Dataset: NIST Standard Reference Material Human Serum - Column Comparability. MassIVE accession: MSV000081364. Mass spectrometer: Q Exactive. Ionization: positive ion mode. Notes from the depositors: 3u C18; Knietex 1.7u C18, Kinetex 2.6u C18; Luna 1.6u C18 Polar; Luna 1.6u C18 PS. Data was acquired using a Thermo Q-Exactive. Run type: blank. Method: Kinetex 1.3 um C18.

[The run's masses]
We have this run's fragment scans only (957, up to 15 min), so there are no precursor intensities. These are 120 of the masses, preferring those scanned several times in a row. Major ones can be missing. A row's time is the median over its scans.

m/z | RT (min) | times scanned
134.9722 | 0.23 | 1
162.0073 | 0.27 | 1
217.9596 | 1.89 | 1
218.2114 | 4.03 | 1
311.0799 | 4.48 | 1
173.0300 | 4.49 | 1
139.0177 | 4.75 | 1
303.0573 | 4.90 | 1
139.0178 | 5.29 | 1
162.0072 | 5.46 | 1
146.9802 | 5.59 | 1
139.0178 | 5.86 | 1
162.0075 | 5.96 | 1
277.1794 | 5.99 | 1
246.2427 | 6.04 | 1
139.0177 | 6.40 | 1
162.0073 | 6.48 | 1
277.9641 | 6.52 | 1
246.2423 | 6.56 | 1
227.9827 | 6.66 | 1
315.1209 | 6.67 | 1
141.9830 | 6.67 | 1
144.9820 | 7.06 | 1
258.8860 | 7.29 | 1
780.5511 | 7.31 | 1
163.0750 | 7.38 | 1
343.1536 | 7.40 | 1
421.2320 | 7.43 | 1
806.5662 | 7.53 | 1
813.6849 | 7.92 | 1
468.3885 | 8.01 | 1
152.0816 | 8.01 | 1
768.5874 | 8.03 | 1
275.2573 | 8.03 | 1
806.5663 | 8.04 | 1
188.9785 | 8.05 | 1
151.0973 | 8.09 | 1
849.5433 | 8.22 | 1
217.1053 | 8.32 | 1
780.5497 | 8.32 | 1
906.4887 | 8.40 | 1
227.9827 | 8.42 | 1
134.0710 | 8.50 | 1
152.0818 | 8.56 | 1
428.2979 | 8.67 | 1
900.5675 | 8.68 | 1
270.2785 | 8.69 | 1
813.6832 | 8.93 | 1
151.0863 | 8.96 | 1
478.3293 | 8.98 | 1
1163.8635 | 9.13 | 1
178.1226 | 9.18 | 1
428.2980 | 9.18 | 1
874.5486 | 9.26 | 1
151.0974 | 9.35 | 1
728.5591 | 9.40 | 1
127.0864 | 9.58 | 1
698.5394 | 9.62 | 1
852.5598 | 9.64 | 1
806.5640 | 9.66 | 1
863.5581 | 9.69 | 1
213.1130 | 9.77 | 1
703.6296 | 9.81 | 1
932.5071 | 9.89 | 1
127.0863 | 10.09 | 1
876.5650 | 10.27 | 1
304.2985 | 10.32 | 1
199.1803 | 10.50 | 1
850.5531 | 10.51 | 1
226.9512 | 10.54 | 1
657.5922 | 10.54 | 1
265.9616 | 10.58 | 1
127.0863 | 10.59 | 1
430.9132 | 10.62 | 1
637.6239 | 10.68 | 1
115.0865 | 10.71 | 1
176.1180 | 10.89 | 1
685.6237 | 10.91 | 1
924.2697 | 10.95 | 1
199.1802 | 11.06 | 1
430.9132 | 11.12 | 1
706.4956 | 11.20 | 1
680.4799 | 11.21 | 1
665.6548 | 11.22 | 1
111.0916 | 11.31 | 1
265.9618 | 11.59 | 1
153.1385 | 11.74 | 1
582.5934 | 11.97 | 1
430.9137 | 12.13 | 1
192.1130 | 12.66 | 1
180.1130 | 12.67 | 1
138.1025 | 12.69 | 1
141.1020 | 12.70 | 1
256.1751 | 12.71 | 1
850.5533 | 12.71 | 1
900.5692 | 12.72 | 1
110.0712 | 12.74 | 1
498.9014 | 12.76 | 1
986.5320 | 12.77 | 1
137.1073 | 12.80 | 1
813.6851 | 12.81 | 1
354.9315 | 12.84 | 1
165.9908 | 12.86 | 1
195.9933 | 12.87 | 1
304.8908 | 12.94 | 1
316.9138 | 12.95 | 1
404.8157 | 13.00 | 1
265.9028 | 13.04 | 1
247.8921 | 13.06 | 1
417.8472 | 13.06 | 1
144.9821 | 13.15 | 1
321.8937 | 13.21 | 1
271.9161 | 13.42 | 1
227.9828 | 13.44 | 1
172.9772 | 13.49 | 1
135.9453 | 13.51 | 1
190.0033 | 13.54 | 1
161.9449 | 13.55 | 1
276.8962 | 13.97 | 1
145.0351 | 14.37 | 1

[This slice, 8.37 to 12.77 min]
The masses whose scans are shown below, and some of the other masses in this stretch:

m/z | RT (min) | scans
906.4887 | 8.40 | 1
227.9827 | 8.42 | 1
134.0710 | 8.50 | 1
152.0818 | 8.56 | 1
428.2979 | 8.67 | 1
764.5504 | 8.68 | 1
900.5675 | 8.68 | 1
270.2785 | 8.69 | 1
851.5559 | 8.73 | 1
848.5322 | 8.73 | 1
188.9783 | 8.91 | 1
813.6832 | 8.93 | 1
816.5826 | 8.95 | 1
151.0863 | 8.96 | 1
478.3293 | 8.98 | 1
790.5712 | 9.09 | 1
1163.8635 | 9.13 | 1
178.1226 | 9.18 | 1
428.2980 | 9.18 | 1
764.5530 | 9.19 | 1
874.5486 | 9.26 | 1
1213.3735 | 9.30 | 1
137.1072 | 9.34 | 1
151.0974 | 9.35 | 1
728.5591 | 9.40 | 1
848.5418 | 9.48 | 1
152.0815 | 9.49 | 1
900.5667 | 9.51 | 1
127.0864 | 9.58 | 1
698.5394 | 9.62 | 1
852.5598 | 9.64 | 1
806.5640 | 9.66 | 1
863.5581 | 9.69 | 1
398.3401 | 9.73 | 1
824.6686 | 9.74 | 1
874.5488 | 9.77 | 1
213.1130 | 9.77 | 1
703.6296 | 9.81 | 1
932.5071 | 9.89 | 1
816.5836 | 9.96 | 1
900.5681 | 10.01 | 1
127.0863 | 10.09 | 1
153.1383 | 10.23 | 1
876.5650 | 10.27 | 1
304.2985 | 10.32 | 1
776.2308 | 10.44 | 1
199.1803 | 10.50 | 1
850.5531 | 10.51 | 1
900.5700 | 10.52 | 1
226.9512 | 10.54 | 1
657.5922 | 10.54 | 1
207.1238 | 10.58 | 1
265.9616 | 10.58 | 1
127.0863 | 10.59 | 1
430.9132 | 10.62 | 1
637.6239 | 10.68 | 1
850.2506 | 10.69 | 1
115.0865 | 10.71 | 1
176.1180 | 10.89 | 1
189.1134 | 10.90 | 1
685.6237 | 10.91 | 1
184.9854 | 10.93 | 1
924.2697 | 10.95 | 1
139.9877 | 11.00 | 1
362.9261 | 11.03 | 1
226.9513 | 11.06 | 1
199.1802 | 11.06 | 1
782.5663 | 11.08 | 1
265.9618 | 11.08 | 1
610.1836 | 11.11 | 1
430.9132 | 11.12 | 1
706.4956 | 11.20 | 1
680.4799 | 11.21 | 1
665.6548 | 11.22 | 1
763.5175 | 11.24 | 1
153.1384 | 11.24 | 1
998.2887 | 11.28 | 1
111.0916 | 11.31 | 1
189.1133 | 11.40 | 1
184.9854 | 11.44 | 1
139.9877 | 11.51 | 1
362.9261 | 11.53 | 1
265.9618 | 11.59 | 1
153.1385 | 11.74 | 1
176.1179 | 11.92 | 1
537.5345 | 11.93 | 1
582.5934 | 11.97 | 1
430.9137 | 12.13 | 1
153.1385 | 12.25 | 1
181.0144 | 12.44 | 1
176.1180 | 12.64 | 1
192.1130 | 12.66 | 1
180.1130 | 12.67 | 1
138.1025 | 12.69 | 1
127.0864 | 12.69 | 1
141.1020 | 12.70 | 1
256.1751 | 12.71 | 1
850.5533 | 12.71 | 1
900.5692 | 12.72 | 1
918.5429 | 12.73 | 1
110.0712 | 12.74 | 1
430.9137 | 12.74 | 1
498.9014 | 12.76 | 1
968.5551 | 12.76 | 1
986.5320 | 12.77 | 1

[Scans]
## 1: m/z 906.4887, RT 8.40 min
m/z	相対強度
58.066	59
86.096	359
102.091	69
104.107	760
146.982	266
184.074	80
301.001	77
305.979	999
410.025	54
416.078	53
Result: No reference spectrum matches. Formula: undetermined.

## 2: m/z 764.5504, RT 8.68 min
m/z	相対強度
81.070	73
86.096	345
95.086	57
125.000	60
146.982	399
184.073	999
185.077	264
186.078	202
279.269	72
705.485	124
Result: Ion formula probably C42H80NNaO7P+. Confidence 0.85. Class: Glycerophospholipids.
Assigned peaks: 81.070 = C6H9+ | 86.096 = C5H12N+ | 95.086 = C7H11+ | 146.982 = C2H5NaO4P+ | 279.269 = C19H35O+ | 705.485 = C39H71NaO7P+ (C3H9N lost)

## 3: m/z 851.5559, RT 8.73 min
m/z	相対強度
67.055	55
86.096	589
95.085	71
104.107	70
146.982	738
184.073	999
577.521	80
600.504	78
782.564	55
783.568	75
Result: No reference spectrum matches. Formula: undetermined.

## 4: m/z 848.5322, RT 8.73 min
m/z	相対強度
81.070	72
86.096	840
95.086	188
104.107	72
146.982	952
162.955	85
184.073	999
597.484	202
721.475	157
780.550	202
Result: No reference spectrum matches. Formula: undetermined.

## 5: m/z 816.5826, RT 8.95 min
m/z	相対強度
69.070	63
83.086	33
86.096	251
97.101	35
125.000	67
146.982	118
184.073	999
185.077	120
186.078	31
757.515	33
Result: Ion formula probably C46H84NNaO7P+. This ion alone may not settle the call. Confidence 0.55.
Assigned peaks: 69.070 = C5H9+ | 86.096 = C5H12N+ | 146.982 = C2H5NaO4P+

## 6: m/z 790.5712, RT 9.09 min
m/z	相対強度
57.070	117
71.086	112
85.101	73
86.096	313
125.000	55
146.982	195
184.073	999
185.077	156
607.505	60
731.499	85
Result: Ion formula probably C44H82NNaO7P+. Confidence 0.56. Class: Glycerophospholipids.
Assigned peaks: 57.070 = C4H9+ | 71.086 = C5H11+ | 85.101 = C6H13+ | 86.096 = C5H12N+ | 146.982 = C2H5NaO4P+ | 731.499 = C41H73NaO7P+ (C3H9N lost)

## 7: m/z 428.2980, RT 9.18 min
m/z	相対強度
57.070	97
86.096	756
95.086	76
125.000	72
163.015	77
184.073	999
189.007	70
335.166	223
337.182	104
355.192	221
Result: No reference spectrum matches. Formula: undetermined.

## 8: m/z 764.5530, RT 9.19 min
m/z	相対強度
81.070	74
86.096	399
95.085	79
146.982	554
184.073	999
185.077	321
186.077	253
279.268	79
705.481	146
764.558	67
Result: Ion formula probably C42H80NNaO7P+. Confidence 0.85. Class: Glycerophospholipids.
Assigned peaks: 81.070 = C6H9+ | 86.096 = C5H12N+ | 95.085 = C7H11+ | 146.982 = C2H5NaO4P+ | 279.268 = C19H35O+ | 705.481 = C39H71NaO7P+ (C3H9N lost) | 764.558 = C42H80NNaO7P+ precursor

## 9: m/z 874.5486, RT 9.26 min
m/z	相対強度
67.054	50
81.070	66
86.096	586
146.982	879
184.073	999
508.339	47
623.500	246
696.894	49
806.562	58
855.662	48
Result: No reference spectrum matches. Formula: undetermined.

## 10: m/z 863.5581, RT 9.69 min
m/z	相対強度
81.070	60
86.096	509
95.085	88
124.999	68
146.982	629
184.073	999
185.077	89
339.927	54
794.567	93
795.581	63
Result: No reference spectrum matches. Formula: undetermined.

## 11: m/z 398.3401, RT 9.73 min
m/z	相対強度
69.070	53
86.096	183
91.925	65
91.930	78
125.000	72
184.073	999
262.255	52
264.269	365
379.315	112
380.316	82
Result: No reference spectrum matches. Formula: undetermined.

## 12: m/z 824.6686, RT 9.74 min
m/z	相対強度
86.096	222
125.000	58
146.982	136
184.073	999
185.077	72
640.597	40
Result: Ion formula probably C46H93N2NaO6P+. What was isolated is the M+1 isotope of that ion. Confidence 0.68.

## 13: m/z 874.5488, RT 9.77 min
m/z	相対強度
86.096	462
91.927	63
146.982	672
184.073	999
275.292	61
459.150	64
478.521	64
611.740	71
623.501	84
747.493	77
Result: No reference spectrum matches. Formula: undetermined.

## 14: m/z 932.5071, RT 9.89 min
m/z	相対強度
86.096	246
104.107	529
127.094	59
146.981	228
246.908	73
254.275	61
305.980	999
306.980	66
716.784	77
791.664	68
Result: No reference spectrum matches. Formula: undetermined.

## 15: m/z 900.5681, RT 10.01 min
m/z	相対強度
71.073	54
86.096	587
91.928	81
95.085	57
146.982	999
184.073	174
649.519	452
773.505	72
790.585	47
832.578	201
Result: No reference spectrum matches. Formula: undetermined.

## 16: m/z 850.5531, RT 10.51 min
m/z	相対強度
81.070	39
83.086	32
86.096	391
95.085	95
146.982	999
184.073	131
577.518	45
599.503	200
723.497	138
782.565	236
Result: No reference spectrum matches. Formula: undetermined.

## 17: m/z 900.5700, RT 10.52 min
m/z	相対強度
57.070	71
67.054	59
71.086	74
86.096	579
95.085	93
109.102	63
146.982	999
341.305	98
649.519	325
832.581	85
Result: Ion formula probably C49H84NNaO10P+. This ion alone may not settle the call. Confidence 0.77.
Assigned peaks: 57.070 = C4H9+ | 67.054 = C5H7+ | 71.086 = C5H11+ | 86.096 = C5H12N+ | 95.085 = C7H11+ | 109.102 = C8H13+ | 146.982 = C2H5NaO4P+ | 341.305 = C21H41O3+

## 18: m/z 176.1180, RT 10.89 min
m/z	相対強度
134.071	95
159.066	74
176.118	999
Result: C10H14N3+; most likely C10H13N3 as [M+H]+. No structure assigned. A better scan would help confirm this. Confidence 0.83.
Assigned peaks: 134.071 = C7H8N3+ (C3H6 lost) | 176.118 = C10H14N3+ precursor
Structure candidates for C10H13N3 [M+H]+, most likely first: 2-[(E)-3-(diethylamino)prop-2-enylidene]propanedinitrile, CCN(C=CC=C(C#N)C#N)CC: 0.04 | 2-(methylamino)-4,5,6,7-tetrahydro-1H-indole-3-carbonitrile, CNc1[nH]c2c(c1C#N)CCCC2: 0.03 | 2-ethynyl-1-methyl-4-pyrrolidin-1-ylimidazole, C#Cc1nc(N2CCCC2)cn1C: 0.03 | none of these: 0.90

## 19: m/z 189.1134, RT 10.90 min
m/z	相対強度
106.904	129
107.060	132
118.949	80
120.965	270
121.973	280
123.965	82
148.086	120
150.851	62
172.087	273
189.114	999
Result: The ion is C10H13N4+.

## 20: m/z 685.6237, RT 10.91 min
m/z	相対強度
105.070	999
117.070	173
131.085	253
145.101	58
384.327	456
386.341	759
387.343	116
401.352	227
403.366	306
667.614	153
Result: C44H81N2O3+; most likely C44H80N2O3 as [M+H]+. No structure assigned. Confidence 0.83. Class: Fatty Acyls.
Assigned peaks: 105.070 = C8H9+ | 117.070 = C9H9+ | 131.085 = C10H11+ | 145.101 = C11H13+ | 384.327 = C26H42NO+ | 386.341 = C26H44NO+ | 401.352 = C26H45N2O+ | 403.366 = C26H47N2O+ | 667.614 = C44H79N2O2+ (H2O lost)

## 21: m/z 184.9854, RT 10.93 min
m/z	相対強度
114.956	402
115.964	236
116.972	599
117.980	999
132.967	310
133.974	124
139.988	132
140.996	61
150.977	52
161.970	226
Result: Reads as inorganic or metal-containing ion. Confidence 0.80.

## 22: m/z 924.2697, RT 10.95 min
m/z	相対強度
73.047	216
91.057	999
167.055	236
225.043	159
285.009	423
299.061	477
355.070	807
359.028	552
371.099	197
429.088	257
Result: Reads as siloxane background ion. Confidence 0.95.

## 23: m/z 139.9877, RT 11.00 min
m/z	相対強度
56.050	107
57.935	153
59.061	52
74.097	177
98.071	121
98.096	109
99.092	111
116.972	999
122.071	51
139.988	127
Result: Likely nickel adduct ion: NiC4H6N2+. Confidence 0.60.

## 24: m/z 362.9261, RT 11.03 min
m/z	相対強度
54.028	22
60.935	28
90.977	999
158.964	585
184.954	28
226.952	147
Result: Reads as salt cluster ion. Confidence 0.94.

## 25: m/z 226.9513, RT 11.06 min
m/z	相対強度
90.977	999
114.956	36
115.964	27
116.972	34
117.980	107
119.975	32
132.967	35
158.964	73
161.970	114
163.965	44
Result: Reads as salt cluster ion. Confidence 0.80.

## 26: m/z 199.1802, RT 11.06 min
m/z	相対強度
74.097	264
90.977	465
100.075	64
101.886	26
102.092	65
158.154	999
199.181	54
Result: Ion formula probably C11H23N2O+. Confidence 0.89.
Assigned peaks: 74.097 = C4H12N+ (C7H11NO lost) | 100.075 = C5H10NO+ (C6H13N lost) | 102.092 = C5H12NO+ (C6H11N lost) | 158.154 = C9H20NO+ (C2H3N lost) | 199.181 = C11H23N2O+ precursor

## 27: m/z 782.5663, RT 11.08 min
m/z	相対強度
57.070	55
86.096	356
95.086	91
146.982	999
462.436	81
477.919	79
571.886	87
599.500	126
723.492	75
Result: Likely the lipid PC 34:1 (C42H82NO8P, [M+Na]+). Confidence 0.89.
Assigned peaks: 57.070 = C4H9+ | 86.096 = C5H12N+ | 95.086 = C7H11+ | 146.982 = C2H5NaO4P+ | 599.500 = C37H68NaO4+ (C5H14NO4P lost) | 723.492 = C39H73NaO8P+ (C3H9N lost)

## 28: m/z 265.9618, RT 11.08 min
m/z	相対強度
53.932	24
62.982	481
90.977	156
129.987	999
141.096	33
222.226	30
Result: Reads as inorganic or metal-containing ion. Confidence 0.80.

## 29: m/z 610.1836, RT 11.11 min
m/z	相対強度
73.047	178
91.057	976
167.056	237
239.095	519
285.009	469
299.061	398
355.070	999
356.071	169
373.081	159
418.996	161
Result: Reads as siloxane background ion. Confidence 0.95.

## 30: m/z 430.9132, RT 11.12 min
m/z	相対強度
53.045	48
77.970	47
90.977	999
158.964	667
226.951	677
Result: Reads as salt cluster ion. Confidence 0.84.

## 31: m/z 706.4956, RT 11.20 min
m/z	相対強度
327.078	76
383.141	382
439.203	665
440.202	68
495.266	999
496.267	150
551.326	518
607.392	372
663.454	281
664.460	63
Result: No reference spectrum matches. Tentative formulas, best first: C44H69NO4P+, score 0.12.

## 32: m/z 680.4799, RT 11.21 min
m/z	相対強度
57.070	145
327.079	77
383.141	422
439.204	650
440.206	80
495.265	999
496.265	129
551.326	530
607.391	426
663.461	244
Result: [M+NH4]+ of C42H63O4P, probably Tris(2,4-di-tert-butylphenyl)phosphate, CC(C)(C)c1ccc(OP(=O)(Oc2ccc(C(C)(C)C)cc2C(C)(C)C)Oc2ccc(C(C)(C)C)cc2C(C)(C)C)c(C(C)(C)C)c1. Confidence 0.85. Class: Organic phosphoric acids and derivatives.
Assigned peaks: 57.070 = C4H9+ (*C(C)(C)C) | 327.079 = C18H16O4P+ | 383.141 = C22H24O4P+ | 439.204 = C26H32O4P+ | 495.265 = C30H40O4P+ (C12H27N lost) | 551.326 = C34H48O4P+ (C8H19N lost) | 607.391 = C38H56O4P+ (C4H11N lost)
Structure candidates for C42H63O4P [M+NH4]+, most likely first: Tris(2,4-di-tert-butylphenyl)phosphate, CC(C)(C)c1ccc(OP(=O)(Oc2ccc(C(C)(C)C)cc2C(C)(C)C)Oc2ccc(C(C)(C)C)cc2C(C)(C)C)c(C(C)(C)C)c1: 0.85 | none of these: 0.15

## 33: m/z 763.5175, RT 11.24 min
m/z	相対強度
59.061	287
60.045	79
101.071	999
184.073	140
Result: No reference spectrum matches. Formula: undetermined.

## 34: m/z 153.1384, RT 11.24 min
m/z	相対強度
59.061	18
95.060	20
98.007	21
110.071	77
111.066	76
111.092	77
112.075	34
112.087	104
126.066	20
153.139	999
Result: Ion formula probably C9H17N2+. A better scan would help confirm this.

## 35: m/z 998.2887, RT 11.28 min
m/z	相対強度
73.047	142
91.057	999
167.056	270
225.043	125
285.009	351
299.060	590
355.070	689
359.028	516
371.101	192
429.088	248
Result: Reads as siloxane background ion. Confidence 0.95.

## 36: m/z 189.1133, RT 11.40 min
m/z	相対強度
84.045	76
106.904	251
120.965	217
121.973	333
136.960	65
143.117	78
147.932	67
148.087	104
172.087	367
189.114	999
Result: C10H13N4+; most likely C10H12N4 as [M+H]+. No structure assigned.

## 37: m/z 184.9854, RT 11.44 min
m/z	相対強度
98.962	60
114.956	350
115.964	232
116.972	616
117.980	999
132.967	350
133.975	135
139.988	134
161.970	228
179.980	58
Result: Reads as inorganic or metal-containing ion. Confidence 0.80.

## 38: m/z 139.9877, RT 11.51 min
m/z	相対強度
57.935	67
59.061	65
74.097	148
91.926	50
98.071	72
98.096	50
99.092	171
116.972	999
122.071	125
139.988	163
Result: Likely nickel adduct ion: NiC4H6N2+. Confidence 0.60.

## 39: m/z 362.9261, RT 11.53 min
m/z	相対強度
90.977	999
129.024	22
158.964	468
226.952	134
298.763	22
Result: Reads as salt cluster ion. Confidence 0.94.

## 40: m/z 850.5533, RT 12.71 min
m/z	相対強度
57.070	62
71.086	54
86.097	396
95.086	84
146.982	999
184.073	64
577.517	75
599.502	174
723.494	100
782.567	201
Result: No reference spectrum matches. Formula: undetermined.

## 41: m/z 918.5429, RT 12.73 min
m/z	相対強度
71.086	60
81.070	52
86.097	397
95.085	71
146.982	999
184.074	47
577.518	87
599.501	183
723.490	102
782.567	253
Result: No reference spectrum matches. Formula: undetermined.

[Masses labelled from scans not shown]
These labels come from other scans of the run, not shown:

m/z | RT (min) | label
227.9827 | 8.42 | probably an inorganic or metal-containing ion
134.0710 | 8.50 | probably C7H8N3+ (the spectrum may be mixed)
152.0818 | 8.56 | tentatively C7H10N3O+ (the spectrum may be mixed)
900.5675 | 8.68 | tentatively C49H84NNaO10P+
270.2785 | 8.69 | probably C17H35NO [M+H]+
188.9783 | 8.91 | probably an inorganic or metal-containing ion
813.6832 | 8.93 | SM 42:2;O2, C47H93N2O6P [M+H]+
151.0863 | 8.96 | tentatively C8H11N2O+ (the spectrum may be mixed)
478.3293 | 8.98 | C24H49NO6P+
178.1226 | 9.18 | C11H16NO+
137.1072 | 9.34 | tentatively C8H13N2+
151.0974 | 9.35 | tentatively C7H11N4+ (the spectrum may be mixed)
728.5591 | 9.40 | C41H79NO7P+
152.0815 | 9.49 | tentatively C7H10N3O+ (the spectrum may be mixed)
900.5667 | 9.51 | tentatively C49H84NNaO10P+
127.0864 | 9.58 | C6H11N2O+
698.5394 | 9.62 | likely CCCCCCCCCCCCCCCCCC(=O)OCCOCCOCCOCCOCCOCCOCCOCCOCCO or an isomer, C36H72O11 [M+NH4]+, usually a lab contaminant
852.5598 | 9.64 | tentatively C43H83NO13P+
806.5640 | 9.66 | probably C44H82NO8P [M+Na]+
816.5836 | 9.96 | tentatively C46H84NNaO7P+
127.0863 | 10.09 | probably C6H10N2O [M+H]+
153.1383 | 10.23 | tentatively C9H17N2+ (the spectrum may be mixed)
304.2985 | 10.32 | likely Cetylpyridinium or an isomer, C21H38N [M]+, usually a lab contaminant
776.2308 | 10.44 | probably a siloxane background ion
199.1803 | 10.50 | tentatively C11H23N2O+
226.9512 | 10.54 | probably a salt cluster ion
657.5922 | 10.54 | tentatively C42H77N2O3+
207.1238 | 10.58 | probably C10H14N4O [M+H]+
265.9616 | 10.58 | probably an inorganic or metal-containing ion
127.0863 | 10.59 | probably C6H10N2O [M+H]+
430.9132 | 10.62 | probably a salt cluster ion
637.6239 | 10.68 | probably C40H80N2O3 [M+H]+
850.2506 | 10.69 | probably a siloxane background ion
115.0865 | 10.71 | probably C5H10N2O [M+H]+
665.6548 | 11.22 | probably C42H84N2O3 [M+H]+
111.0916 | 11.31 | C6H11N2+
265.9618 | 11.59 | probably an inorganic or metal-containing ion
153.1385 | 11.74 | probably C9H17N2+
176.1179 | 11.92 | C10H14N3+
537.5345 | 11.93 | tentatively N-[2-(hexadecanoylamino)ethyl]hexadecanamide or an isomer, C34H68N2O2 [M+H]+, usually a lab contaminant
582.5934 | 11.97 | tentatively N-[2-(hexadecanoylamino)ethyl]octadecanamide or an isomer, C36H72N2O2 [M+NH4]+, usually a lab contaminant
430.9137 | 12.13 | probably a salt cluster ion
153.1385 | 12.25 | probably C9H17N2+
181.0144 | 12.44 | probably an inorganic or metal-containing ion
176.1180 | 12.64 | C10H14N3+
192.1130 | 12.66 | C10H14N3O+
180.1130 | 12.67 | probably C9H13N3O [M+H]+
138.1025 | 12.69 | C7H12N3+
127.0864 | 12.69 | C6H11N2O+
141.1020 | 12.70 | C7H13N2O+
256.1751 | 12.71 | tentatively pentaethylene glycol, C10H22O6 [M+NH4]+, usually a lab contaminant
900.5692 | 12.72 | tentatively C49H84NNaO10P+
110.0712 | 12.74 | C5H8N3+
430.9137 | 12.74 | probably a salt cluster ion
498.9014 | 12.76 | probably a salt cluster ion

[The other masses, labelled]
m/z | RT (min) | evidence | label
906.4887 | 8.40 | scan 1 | not assigned
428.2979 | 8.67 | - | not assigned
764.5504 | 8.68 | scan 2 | tentatively C42H80NNaO7P+
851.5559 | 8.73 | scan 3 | not assigned
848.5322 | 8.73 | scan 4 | not assigned
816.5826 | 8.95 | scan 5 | tentatively C46H84NNaO7P+
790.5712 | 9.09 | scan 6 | tentatively C44H82NNaO7P+
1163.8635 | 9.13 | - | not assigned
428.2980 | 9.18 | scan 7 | not assigned
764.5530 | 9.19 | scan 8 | tentatively C42H80NNaO7P+
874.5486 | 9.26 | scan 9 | not assigned
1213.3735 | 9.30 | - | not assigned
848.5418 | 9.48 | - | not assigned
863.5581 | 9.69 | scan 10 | not assigned
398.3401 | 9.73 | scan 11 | not assigned
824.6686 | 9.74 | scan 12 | perhaps an isotope peak of C46H93N2NaO6P+
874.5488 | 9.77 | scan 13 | not assigned
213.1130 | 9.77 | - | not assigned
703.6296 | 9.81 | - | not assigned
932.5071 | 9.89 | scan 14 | not assigned
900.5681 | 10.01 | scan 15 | not assigned
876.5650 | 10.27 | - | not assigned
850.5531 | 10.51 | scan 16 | not assigned
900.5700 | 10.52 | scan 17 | tentatively C49H84NNaO10P+
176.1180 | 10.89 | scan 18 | probably C10H13N3 [M+H]+
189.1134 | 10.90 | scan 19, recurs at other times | probably C10H13N4+ (perhaps background, or a peak's tail)
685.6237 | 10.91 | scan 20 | probably C44H80N2O3 [M+H]+
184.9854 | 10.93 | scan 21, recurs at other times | probably an inorganic or metal-containing ion (perhaps background, or a peak's tail)
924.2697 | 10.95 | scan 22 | probably a siloxane background ion
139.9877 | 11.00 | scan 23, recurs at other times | probably a nickel adduct ion (perhaps background, or a peak's tail)
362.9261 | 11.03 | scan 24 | probably a salt cluster ion
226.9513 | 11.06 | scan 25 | probably a salt cluster ion
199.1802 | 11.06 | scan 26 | tentatively C11H23N2O+
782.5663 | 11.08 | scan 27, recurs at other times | likely PC 34:1, C42H82NO8P [M+Na]+ (perhaps background, or a peak's tail)
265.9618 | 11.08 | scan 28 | probably an inorganic or metal-containing ion
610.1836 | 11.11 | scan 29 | probably a siloxane background ion
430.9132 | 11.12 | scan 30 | probably a salt cluster ion
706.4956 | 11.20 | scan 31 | not assigned
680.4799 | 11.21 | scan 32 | likely Tris(2,4-di-tert-butylphenyl)phosphate, C42H63O4P [M+NH4]+, usually a lab contaminant
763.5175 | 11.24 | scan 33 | not assigned
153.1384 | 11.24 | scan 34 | tentatively C9H17N2+
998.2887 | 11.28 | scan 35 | probably a siloxane background ion
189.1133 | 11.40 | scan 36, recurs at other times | probably C10H12N4 [M+H]+ (perhaps background, or a peak's tail)
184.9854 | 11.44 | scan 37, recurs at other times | probably an inorganic or metal-containing ion (perhaps background, or a peak's tail)
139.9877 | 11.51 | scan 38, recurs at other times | probably a nickel adduct ion (perhaps background, or a peak's tail)
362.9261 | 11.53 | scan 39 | probably a salt cluster ion
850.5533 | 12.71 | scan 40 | not assigned
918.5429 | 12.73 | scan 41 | not assigned
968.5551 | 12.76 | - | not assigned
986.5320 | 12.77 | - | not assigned